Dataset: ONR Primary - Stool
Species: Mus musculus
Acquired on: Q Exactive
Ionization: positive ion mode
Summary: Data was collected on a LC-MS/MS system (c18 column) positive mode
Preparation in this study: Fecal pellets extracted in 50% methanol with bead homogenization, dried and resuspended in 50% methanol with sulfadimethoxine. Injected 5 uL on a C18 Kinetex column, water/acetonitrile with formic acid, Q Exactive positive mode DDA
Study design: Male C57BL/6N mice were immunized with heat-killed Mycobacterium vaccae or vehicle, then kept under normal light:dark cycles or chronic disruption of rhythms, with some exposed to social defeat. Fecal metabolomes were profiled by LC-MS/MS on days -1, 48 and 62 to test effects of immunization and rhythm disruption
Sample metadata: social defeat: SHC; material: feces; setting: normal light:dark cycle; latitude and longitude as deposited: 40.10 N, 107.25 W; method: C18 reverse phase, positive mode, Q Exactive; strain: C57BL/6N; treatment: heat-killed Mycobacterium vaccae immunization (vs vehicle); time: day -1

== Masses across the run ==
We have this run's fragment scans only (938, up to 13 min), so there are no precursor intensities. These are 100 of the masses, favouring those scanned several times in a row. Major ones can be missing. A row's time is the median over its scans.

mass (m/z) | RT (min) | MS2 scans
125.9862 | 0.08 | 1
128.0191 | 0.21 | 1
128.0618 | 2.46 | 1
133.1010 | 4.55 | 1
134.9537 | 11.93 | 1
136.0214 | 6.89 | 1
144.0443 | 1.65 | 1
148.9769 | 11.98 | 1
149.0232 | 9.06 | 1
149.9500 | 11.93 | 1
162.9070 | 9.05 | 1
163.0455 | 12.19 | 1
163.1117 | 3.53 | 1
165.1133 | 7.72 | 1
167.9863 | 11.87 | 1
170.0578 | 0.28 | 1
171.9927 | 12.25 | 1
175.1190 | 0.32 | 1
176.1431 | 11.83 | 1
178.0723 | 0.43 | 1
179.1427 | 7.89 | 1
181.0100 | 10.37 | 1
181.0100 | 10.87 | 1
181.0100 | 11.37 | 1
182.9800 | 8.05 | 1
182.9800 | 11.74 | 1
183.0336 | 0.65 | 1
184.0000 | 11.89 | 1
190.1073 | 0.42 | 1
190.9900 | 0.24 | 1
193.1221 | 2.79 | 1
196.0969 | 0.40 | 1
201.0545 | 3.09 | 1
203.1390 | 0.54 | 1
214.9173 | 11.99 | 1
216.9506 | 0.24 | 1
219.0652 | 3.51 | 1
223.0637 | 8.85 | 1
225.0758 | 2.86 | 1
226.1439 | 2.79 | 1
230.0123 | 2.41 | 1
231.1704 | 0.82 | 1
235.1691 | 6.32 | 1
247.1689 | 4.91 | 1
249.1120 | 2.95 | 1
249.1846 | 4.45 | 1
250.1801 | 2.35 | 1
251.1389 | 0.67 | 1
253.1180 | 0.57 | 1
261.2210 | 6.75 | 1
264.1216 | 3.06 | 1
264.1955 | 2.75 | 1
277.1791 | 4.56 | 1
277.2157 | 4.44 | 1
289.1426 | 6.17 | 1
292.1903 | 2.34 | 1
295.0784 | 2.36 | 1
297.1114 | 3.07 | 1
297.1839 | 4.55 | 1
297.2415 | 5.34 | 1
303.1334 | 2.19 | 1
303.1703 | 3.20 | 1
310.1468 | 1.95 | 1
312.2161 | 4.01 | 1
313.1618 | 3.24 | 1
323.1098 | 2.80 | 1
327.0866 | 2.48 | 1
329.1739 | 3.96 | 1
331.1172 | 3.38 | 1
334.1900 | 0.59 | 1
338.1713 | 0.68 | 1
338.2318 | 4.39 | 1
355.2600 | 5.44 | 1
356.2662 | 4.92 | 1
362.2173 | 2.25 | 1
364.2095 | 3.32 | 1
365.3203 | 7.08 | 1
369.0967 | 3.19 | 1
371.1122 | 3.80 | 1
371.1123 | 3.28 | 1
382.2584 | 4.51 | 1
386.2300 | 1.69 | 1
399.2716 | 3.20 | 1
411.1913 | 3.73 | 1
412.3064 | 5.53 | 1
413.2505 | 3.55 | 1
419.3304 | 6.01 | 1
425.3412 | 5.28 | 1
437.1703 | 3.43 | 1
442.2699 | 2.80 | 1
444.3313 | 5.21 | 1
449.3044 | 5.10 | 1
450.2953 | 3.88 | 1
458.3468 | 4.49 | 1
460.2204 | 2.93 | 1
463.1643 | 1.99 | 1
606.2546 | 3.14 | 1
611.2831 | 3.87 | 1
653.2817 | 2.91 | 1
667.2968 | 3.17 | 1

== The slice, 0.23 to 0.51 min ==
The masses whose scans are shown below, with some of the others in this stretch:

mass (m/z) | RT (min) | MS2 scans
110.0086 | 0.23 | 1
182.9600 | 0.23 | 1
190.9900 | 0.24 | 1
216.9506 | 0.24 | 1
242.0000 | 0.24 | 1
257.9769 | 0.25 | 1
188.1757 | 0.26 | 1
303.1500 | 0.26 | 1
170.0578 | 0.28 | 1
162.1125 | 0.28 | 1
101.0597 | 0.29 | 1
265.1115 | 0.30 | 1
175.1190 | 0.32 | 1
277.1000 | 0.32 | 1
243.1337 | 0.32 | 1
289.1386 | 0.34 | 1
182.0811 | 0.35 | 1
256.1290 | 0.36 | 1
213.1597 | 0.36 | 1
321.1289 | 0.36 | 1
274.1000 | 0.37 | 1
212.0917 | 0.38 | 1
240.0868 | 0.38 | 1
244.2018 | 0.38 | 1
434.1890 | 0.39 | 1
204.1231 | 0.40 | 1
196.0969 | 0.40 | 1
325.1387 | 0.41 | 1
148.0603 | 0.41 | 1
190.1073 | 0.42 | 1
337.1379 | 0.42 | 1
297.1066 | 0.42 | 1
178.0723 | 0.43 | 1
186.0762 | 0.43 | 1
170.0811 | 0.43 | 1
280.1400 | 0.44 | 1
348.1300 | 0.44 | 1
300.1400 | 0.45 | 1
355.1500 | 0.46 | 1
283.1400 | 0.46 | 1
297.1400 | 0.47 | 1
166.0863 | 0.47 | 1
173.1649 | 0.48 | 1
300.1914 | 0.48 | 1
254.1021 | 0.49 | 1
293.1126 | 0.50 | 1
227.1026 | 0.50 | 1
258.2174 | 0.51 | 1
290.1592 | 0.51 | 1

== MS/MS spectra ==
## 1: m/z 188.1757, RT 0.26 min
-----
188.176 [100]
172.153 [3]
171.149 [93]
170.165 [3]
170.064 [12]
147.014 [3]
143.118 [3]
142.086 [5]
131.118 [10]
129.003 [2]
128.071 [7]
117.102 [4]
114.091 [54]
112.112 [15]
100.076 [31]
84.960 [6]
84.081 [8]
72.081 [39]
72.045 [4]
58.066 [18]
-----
N8-Acetylspermidine, C9H21N3O, [M+H]+, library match (level 2). SMILES CC(O)=NCCCCNCCCN The spectrum does not separate it from N1-Acetylspermidine (CC(=O)NCCCNCCCCN).
Peak formulas, by exact mass:
  58.066 C3H8N+
  72.045 C3H6NO+
  72.081 C4H10N+
  84.081 C5H10N+
  100.076 C5H10NO+ (C4H12N2 lost)
  112.112 C7H14N+ (C2H8N2O lost)
  114.091 C6H12NO+ (C3H10N2 lost)
  131.118 C6H15N2O+ (C3H7N lost)
  143.118 C7H15N2O+ (C2H7N lost)
  170.165 C9H20N3+ (H2O lost)
  171.149 C9H19N2O+ (NH3 lost)
  188.176 C9H22N3O+ (precursor)

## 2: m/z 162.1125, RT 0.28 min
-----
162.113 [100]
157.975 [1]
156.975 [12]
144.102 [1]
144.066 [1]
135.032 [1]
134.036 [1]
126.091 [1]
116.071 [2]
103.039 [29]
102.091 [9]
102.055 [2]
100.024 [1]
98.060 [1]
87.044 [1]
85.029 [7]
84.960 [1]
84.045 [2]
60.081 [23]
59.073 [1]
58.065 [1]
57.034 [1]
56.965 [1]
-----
Ion formula C7H16NO3+; adduct and structure open. Confidence 1.00. Likely class: Organonitrogen compounds.
Peak formulas, by exact mass:
  58.065 C3H8N+
  60.081 C3H10N+
  84.045 C4H6NO+
  85.029 C4H5O2+
  87.044 C4H7O2+ (C3H9NO lost)
  98.060 C5H8NO+
  102.055 C4H8NO2+ (C3H8O lost)
  102.091 C5H12NO+ (C2H4O2 lost)
  103.039 C4H7O3+ (C3H9N lost)
  116.071 C5H10NO2+ (C2H6O lost)
  162.113 C7H16NO3+ (precursor)

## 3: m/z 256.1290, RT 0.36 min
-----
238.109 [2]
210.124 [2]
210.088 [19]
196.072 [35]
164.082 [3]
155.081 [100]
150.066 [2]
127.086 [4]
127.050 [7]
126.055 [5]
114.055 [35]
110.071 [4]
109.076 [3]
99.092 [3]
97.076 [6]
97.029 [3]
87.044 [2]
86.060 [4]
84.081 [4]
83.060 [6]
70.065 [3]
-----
Ion formula C11H18N3O4+; adduct and structure open. This scan alone may not settle the call. Confidence 0.94.
Peak formulas, by exact mass:
  83.060 C4H7N2+
  86.060 C4H8NO+
  97.076 C5H9N2+
  110.071 C5H8N3+
  114.055 C5H8NO2+
  126.055 C6H8NO2+
  127.050 C5H7N2O2+
  127.086 C6H11N2O+
  155.081 C7H11N2O2+
  196.072 C8H10N3O3+ (C3H8O lost)
  210.088 C9H12N3O3+ (C2H6O lost)

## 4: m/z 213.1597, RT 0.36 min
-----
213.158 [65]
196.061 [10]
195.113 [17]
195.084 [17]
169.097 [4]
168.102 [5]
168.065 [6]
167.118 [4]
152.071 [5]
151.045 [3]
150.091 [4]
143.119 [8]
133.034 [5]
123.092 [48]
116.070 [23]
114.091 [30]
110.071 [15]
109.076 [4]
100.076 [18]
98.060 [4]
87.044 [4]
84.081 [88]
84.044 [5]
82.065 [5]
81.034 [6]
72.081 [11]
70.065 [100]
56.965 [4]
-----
Tentative composition C11H21N2O2+. Confidence 0.69.
Peak formulas, by exact mass:
  70.065 C4H8N+
  72.081 C4H10N+
  81.034 C5H5O+
  82.065 C5H8N+
  84.044 C4H6NO+
  84.081 C5H10N+
  87.044 C4H7O2+
  100.076 C5H10NO+
  114.091 C6H12NO+ (C5H9NO lost)
  116.070 C5H10NO2+ (C6H11N lost)
  123.092 C7H11N2+ (C4H10O2 lost)
  143.119 C7H15N2O+ (C4H6O lost)
  167.118 C9H15N2O+ (C2H6O lost)
  168.102 C9H14NO2+ (C2H7N lost)
  213.158 C11H21N2O2+ (precursor)

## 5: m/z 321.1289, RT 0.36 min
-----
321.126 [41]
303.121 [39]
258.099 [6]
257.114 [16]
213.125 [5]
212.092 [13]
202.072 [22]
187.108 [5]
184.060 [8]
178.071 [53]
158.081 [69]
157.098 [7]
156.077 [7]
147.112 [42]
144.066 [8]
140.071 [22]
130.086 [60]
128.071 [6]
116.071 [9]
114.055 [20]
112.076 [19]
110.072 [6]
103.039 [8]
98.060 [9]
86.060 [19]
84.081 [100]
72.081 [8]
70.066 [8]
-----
Likely formula C12H20N2O8 ([M+H]+, ion C12H21N2O8+). Confidence 0.94. Likely class: Carboxylic acids and derivatives.
Structure candidates for C12H20N2O8 [M+H]+, most likely first:
  Mugineic acid, O=C(O)C(O)CCNC(C(=O)O)C(O)CN1CCC1C(=O)O 14%
  other 86%
Peak formulas, by exact mass:
  70.066 C4H8N+
  72.081 C4H10N+
  84.081 C5H10N+
  86.060 C4H8NO+
  98.060 C5H8NO+
  103.039 C4H7O3+
  112.076 C6H10NO+
  114.055 C5H8NO2+
  116.071 C5H10NO2+
  128.071 C6H10NO2+
  130.086 C6H12NO2+
  140.071 C7H10NO2+
  144.066 C6H10NO3+
  147.112 C6H15N2O2+
  157.098 C7H13N2O2+
  158.081 C7H12NO3+
  178.071 C6H12NO5+
  184.060 C8H10NO4+
  187.108 C8H15N2O3+
  202.072 C8H12NO5+
  212.092 C10H14NO4+
  257.114 C11H17N2O5+ (CH2O2 + H2O lost)
  321.126 C12H21N2O8+ (precursor)

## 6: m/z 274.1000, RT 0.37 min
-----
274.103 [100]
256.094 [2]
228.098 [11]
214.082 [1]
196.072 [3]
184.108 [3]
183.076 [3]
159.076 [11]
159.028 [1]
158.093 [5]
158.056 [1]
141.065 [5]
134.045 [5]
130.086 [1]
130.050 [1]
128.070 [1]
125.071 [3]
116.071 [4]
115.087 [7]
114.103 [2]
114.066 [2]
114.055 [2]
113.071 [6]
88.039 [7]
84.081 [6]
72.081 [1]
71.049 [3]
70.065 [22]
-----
By mass alone: 159.076 C6H11N2O3+, 130.050 C5H8NO3+, 116.071 C5H10NO2+, 115.087 C5H11N2O+, 114.103 C5H12N3+, 114.066 C4H8N3O+, 114.055 C5H8NO2+, 113.071 C5H9N2O+, 88.039 C3H6NO2+, 84.081 C5H10N+, 72.081 C4H10N+, 71.049 C4H7O+, 70.065 C4H8N+. Often a marker: 84.081 (lysine or pipecolate immonium), 70.065 (proline immonium); isomers are possible. No formula scored well. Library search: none.

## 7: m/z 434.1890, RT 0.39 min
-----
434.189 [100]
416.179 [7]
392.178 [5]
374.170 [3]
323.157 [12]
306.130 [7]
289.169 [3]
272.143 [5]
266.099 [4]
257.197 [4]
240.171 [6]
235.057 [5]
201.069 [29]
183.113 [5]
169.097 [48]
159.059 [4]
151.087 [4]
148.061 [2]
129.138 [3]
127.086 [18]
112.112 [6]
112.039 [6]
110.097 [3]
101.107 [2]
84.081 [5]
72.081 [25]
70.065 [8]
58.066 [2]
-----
Likely formula C17H31N5O4S2 ([M+H]+, ion C17H32N5O4S2+). Confidence 0.87. Likely class: Carboxylic acids and derivatives.
Peak formulas, by exact mass:
  58.066 C3H8N+
  70.065 C4H8N+
  72.081 C4H10N+
  84.081 C5H10N+
  101.107 C5H13N2+
  110.097 C7H12N+
  112.039 C5H6NO2+
  112.112 C7H14N+
  127.086 C6H11N2O+
  129.138 C7H17N2+
  148.061 C5H10NO4+
  151.087 C8H11N2O+
  159.059 C6H11N2OS+
  169.097 C8H13N2O2+
  183.113 C9H15N2O2+
  240.171 C12H22N3O2+
  257.197 C12H25N4O2+
  266.099 C9H20N3O2S2+
  272.143 C12H22N3O2S+
  289.169 C12H25N4O2S+
  306.130 C12H24N3O2S2+
  323.157 C12H27N4O2S2+
  392.178 C15H30N5O3S2+ (C2H2O lost)
  416.179 C17H30N5O3S2+ (H2O lost)
  434.189 C17H32N5O4S2+ (precursor)

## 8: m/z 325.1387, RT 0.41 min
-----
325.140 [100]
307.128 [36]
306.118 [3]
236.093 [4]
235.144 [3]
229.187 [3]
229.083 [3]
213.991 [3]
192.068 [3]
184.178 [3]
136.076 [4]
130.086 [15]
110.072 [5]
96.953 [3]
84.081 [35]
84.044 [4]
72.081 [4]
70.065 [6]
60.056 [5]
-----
Tentative composition C15H21N2O6+. This scan alone may not settle the call. Confidence 0.78.
Peak formulas, by exact mass:
  70.065 C4H8N+
  72.081 C4H10N+
  84.044 C4H6NO+
  84.081 C5H10N+
  130.086 C6H12NO2+
  136.076 C8H10NO+
  229.083 C9H13N2O5+ (C6H8O lost)
  235.144 C13H19N2O2+ (C2H2O4 lost)
  236.093 C12H14NO4+ (C3H7NO2 lost)
  307.128 C15H19N2O5+ (H2O lost)
  325.140 C15H21N2O6+ (precursor)

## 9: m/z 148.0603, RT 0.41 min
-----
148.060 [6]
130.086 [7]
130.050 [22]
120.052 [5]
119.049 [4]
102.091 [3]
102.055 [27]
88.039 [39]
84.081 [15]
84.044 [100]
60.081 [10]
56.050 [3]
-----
Likely formula C5H9NO4 ([M+H]+, ion C5H10NO4+). Confidence 0.97. Likely class: Carboxylic acids and derivatives.
Structure candidates for C5H9NO4 [M+H]+, most likely first:
  glutamic acid, NC(CCC(=O)O)C(=O)O 50%
  CC(N)(CC(=O)O)C(=O)O 8%
  3-Aminopentanedioic acid, NC(CC(=O)O)CC(=O)O 7%
  N-methyl-d-aspartic acid, CNC(CC(=O)O)C(=O)O 3%
  other 32%
Peak formulas, by exact mass:
  60.081 C3H10N+ (C2O4 lost)
  84.044 C4H6NO+ (CH2O2 + H2O lost)
  88.039 C3H6NO2+ (C2H4O2 lost)
  102.055 C4H8NO2+ (CH2O2 lost)
  130.050 C5H8NO3+ (H2O lost)
  148.060 C5H10NO4+ (precursor)

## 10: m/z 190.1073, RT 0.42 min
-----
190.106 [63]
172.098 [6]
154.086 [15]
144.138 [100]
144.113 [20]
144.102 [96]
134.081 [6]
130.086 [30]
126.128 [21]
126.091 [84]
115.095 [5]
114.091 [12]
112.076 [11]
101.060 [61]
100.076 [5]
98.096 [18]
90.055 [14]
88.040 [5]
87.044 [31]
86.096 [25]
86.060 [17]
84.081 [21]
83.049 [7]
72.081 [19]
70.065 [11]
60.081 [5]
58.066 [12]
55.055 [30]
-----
Precursor loses 2 H2O to 154.086, CH2O2 to 144.102, C2H4O2 to 130.086, CH2O2 + H2O to 126.091. By mass alone: 172.098 C8H14NO3+, 144.102 C7H14NO2+, 134.081 C5H12NO3+, 130.086 C6H12NO2+, 126.091 C7H12NO+, 114.091 C6H12NO+, 112.076 C6H10NO+, 101.060 C5H9O2+, 100.076 C5H10NO+, 98.096 C6H12N+, 90.055 C3H8NO2+, 88.040 C3H6NO2+, 87.044 C4H7O2+, 86.096 C5H12N+, 86.060 C4H8NO+, 84.081 C5H10N+, 83.049 C5H7O+, 72.081 C4H10N+, 70.065 C4H8N+, 60.081 C3H10N+, 58.066 C3H8N+, 55.055 C4H7+. Often a marker: 86.096 (leucine or isoleucine immonium), 84.081 (lysine or pipecolate immonium); isomers are possible. No formula scored well. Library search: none.

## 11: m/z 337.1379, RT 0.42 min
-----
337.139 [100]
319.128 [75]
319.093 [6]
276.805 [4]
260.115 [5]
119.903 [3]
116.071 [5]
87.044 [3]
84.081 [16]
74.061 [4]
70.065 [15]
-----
Precursor loses H2O to 319.128. Tentative formulas, best first: C16H21N2O6+, score 0.69. If right, neutral C16H20N2O6, [M+H]+. If C16H21N2O6+: fragment formulas: 319.128 C16H19N2O5+, 116.071 C5H10NO2+, 87.044 C4H7O2+, 84.081 C5H10N+, 74.061 C3H8NO+, 70.065 C4H8N+. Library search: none.

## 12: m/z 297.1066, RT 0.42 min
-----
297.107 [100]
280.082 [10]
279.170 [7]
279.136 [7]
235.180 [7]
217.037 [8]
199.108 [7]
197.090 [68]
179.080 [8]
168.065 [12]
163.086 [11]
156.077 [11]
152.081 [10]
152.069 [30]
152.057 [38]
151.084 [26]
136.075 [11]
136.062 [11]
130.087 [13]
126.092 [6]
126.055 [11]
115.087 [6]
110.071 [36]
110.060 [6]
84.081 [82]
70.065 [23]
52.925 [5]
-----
Likely formula C11H18N2O6 ([M+Na]+, ion C11H18N2NaO6+). This scan alone may not settle the call. Confidence 0.82.
Structure candidates for C11H18N2O6 [M+Na]+, most likely first:
  CC(=O)NCCCC(NC(=O)CCC(=O)O)C(=O)O (in silico) 10%
  other 90%
Peak formulas, by exact mass:
  70.065 C4H8N+
  84.081 C5H10N+
  110.060 C6H8NO+
  115.087 C5H11N2O+
  126.055 C6H8NO2+
  126.092 C7H12NO+
  130.087 C6H12NO2+
  136.062 C7H8N2O+•
  136.075 C8H10NO+
  151.084 C6H12N2NaO+
  152.069 C6H11NNaO2+
  163.086 C9H11N2O+
  168.065 C8H10NO3+
  179.080 C7H12N2NaO2+
  197.090 C7H14N2NaO3+
  199.108 C9H15N2O3+ (C2H3NaO3 lost)
  297.107 C11H18N2NaO6+ (precursor)

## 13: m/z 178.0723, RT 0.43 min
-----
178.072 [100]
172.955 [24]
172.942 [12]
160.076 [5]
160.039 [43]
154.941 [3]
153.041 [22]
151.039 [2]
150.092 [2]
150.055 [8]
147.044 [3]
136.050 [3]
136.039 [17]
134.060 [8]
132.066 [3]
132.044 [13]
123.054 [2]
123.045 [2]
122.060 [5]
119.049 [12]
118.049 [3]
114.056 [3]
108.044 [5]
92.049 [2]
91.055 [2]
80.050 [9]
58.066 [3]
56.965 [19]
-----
Ion formula C7H8N5O+; adduct and structure open. Possibly formed in the source.

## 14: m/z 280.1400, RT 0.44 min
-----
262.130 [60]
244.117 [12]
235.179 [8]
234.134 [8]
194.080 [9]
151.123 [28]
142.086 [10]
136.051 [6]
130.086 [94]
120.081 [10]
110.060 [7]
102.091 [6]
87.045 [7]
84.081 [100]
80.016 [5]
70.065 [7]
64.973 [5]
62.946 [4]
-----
Tentative composition C12H18N5O3+. Confidence 0.55.
Peak formulas, by exact mass:
  70.065 C4H8N+
  84.081 C5H10N+
  87.045 C4H7O2+
  102.091 C5H12NO+
  110.060 C6H8NO+
  120.081 C8H10N+
  130.086 C6H12NO2+
  136.051 C6H6N3O+
  142.086 C7H12NO2+
  151.123 C9H15N2+
  194.080 C10H12NO3+ (C2H6N4 lost)
  234.134 C11H16N5O+ (CH2O2 lost)
  262.130 C12H16N5O2+ (H2O lost)

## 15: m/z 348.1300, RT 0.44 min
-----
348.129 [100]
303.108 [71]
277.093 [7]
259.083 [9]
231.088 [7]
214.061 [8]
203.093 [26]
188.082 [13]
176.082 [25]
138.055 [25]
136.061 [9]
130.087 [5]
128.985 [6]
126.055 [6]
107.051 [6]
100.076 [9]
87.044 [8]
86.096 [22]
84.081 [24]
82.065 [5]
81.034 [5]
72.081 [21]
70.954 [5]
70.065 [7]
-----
Precursor loses CH3NO to 303.108. By mass alone: 138.055 C7H8NO2+, 130.087 C6H12NO2+, 126.055 C6H8NO2+, 100.076 C5H10NO+, 87.044 C4H7O2+, 86.096 C5H12N+, 84.081 C5H10N+, 82.065 C5H8N+, 81.034 C5H5O+, 72.081 C4H10N+, 70.065 C4H8N+. Often a marker: 86.096 (leucine or isoleucine immonium), 84.081 (lysine or pipecolate immonium); isomers are possible. No formula scored well. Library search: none.

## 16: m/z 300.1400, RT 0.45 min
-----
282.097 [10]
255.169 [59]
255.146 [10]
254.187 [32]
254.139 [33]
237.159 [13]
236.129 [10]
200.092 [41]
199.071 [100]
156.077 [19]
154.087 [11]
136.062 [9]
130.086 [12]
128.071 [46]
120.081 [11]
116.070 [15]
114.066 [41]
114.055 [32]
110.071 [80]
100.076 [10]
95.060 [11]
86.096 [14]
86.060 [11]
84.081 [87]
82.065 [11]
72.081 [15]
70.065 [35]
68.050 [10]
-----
By mass alone: 130.086 C6H12NO2+, 128.071 C6H10NO2+, 120.081 C8H10N+, 116.070 C5H10NO2+, 114.055 C5H8NO2+, 100.076 C5H10NO+, 95.060 C5H7N2+, 86.096 C5H12N+, 86.060 C4H8NO+, 84.081 C5H10N+, 82.065 C5H8N+, 72.081 C4H10N+, 70.065 C4H8N+, 68.050 C4H6N+. Often a marker: 84.081 (lysine or pipecolate immonium), 70.065 (proline immonium); isomers are possible. No formula scored well. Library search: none.

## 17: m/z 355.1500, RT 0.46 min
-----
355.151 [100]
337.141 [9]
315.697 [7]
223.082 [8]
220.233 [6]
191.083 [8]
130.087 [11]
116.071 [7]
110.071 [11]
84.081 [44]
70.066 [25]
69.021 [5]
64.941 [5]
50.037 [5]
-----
Precursor loses H2O to 337.141. By mass alone: 130.087 C6H12NO2+, 116.071 C5H10NO2+, 110.071 C5H8N3+, 84.081 C5H10N+, 70.066 C4H8N+. Often a marker: 110.071 (histidine immonium), 84.081 (lysine or pipecolate immonium), 70.066 (proline immonium); isomers are possible. No formula scored well. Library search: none.

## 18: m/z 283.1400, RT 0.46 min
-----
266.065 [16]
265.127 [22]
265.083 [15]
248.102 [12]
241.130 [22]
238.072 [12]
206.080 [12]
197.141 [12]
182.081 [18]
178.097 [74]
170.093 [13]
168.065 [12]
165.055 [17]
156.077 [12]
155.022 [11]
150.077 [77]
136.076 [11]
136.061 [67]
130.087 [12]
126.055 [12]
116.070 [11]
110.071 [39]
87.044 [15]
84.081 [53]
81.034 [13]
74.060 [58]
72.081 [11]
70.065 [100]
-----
Precursor loses C2H2O to 241.130, C3H2O3 to 197.141. By mass alone: 150.077 C6H8N5+, 136.076 C8H10NO+, 130.087 C6H12NO2+, 126.055 C6H8NO2+, 116.070 C5H10NO2+, 110.071 C5H8N3+, 87.044 C4H7O2+, 84.081 C5H10N+, 81.034 C5H5O+, 74.060 C3H8NO+, 72.081 C4H10N+, 70.065 C4H8N+. Often a marker: 110.071 (histidine immonium), 84.081 (lysine or pipecolate immonium), 70.065 (proline immonium); isomers are possible. No formula scored well. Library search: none.

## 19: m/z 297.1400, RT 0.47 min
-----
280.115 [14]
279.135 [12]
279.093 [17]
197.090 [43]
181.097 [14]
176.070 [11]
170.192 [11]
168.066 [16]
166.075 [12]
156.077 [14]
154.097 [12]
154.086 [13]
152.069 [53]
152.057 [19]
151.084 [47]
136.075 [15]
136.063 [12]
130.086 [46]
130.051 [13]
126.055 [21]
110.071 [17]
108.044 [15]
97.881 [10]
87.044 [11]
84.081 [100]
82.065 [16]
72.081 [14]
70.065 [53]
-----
By mass alone: 130.086 C6H12NO2+, 110.071 C5H8N3+, 87.044 C4H7O2+, 84.081 C5H10N+, 82.065 C5H8N+, 72.081 C4H10N+, 70.065 C4H8N+. Often a marker: 110.071 (histidine immonium), 84.081 (lysine or pipecolate immonium), 70.065 (proline immonium); isomers are possible. No formula scored well. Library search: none.

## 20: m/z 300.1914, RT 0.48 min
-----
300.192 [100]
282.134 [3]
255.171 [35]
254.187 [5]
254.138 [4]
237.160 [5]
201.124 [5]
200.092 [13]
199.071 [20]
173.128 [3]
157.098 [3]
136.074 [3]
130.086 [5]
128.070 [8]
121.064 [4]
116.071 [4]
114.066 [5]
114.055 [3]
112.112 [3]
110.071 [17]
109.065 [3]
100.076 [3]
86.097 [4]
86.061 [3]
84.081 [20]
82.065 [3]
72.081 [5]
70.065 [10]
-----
Tentative composition C14H26N3O4+. Confidence 0.74.
Peak formulas, by exact mass:
  70.065 C4H8N+
  72.081 C4H10N+
  82.065 C5H8N+
  84.081 C5H10N+
  86.061 C4H8NO+
  86.097 C5H12N+
  100.076 C5H10NO+
  109.065 C7H9O+
  110.071 C5H8N3+
  112.112 C7H14N+
  114.055 C5H8NO2+
  114.066 C4H8N3O+
  116.071 C5H10NO2+
  121.064 C8H9O+
  128.070 C6H10NO2+
  130.086 C6H12NO2+
  157.098 C7H13N2O2+
  173.128 C8H17N2O2+
  199.071 C8H11N2O4+
  200.092 C9H14NO4+
  201.124 C9H17N2O3+ (C5H9NO lost)
  237.160 C13H21N2O2+ (CH5NO2 lost)
  254.138 C13H20NO4+ (CH6N2 lost)
  254.187 C13H24N3O2+ (CH2O2 lost)
  255.171 C13H23N2O3+ (CH3NO lost)
  300.192 C14H26N3O4+ (precursor)

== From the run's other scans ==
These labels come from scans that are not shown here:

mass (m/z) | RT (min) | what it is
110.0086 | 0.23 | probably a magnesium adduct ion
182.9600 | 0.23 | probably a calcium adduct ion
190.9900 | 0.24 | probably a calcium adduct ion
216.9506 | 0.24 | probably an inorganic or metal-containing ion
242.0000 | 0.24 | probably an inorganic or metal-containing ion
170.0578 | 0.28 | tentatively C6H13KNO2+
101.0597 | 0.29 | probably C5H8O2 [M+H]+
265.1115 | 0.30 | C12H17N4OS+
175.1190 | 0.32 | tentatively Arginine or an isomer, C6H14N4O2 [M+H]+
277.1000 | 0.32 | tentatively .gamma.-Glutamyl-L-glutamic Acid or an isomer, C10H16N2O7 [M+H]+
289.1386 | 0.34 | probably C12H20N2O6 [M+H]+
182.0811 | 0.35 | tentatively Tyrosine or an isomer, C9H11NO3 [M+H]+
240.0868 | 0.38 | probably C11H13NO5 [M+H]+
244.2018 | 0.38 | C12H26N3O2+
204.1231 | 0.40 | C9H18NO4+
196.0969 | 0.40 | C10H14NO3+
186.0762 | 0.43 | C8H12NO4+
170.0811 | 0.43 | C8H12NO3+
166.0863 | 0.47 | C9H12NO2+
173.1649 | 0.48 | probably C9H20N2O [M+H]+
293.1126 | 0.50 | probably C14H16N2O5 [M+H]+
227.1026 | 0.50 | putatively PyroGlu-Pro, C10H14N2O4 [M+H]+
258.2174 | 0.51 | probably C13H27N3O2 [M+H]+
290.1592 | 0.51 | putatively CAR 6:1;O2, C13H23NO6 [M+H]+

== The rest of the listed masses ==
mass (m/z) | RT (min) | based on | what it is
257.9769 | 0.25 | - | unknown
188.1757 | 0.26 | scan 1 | putatively N8-Acetylspermidine or an isomer, C9H21N3O [M+H]+
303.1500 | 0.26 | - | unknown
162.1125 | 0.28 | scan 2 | C7H16NO3+
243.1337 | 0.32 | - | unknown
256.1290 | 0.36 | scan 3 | probably C11H18N3O4+
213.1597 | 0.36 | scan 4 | tentatively C11H21N2O2+
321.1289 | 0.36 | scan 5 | probably C12H20N2O8 [M+H]+
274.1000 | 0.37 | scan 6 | unknown
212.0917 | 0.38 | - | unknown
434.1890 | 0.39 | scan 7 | probably C17H31N5O4S2 [M+H]+
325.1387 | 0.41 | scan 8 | tentatively C15H21N2O6+
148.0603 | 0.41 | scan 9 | probably C5H9NO4 [M+H]+
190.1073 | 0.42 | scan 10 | unknown
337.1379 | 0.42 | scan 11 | unknown
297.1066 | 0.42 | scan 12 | probably C11H18N2O6 [M+Na]+
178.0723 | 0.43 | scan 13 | probably C7H8N5O+
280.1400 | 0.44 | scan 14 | tentatively C12H18N5O3+
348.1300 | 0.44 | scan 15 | unknown
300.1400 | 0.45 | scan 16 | unknown
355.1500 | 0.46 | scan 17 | unknown
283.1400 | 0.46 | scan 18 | unknown
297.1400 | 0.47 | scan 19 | unknown
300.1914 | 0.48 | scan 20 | tentatively C14H26N3O4+
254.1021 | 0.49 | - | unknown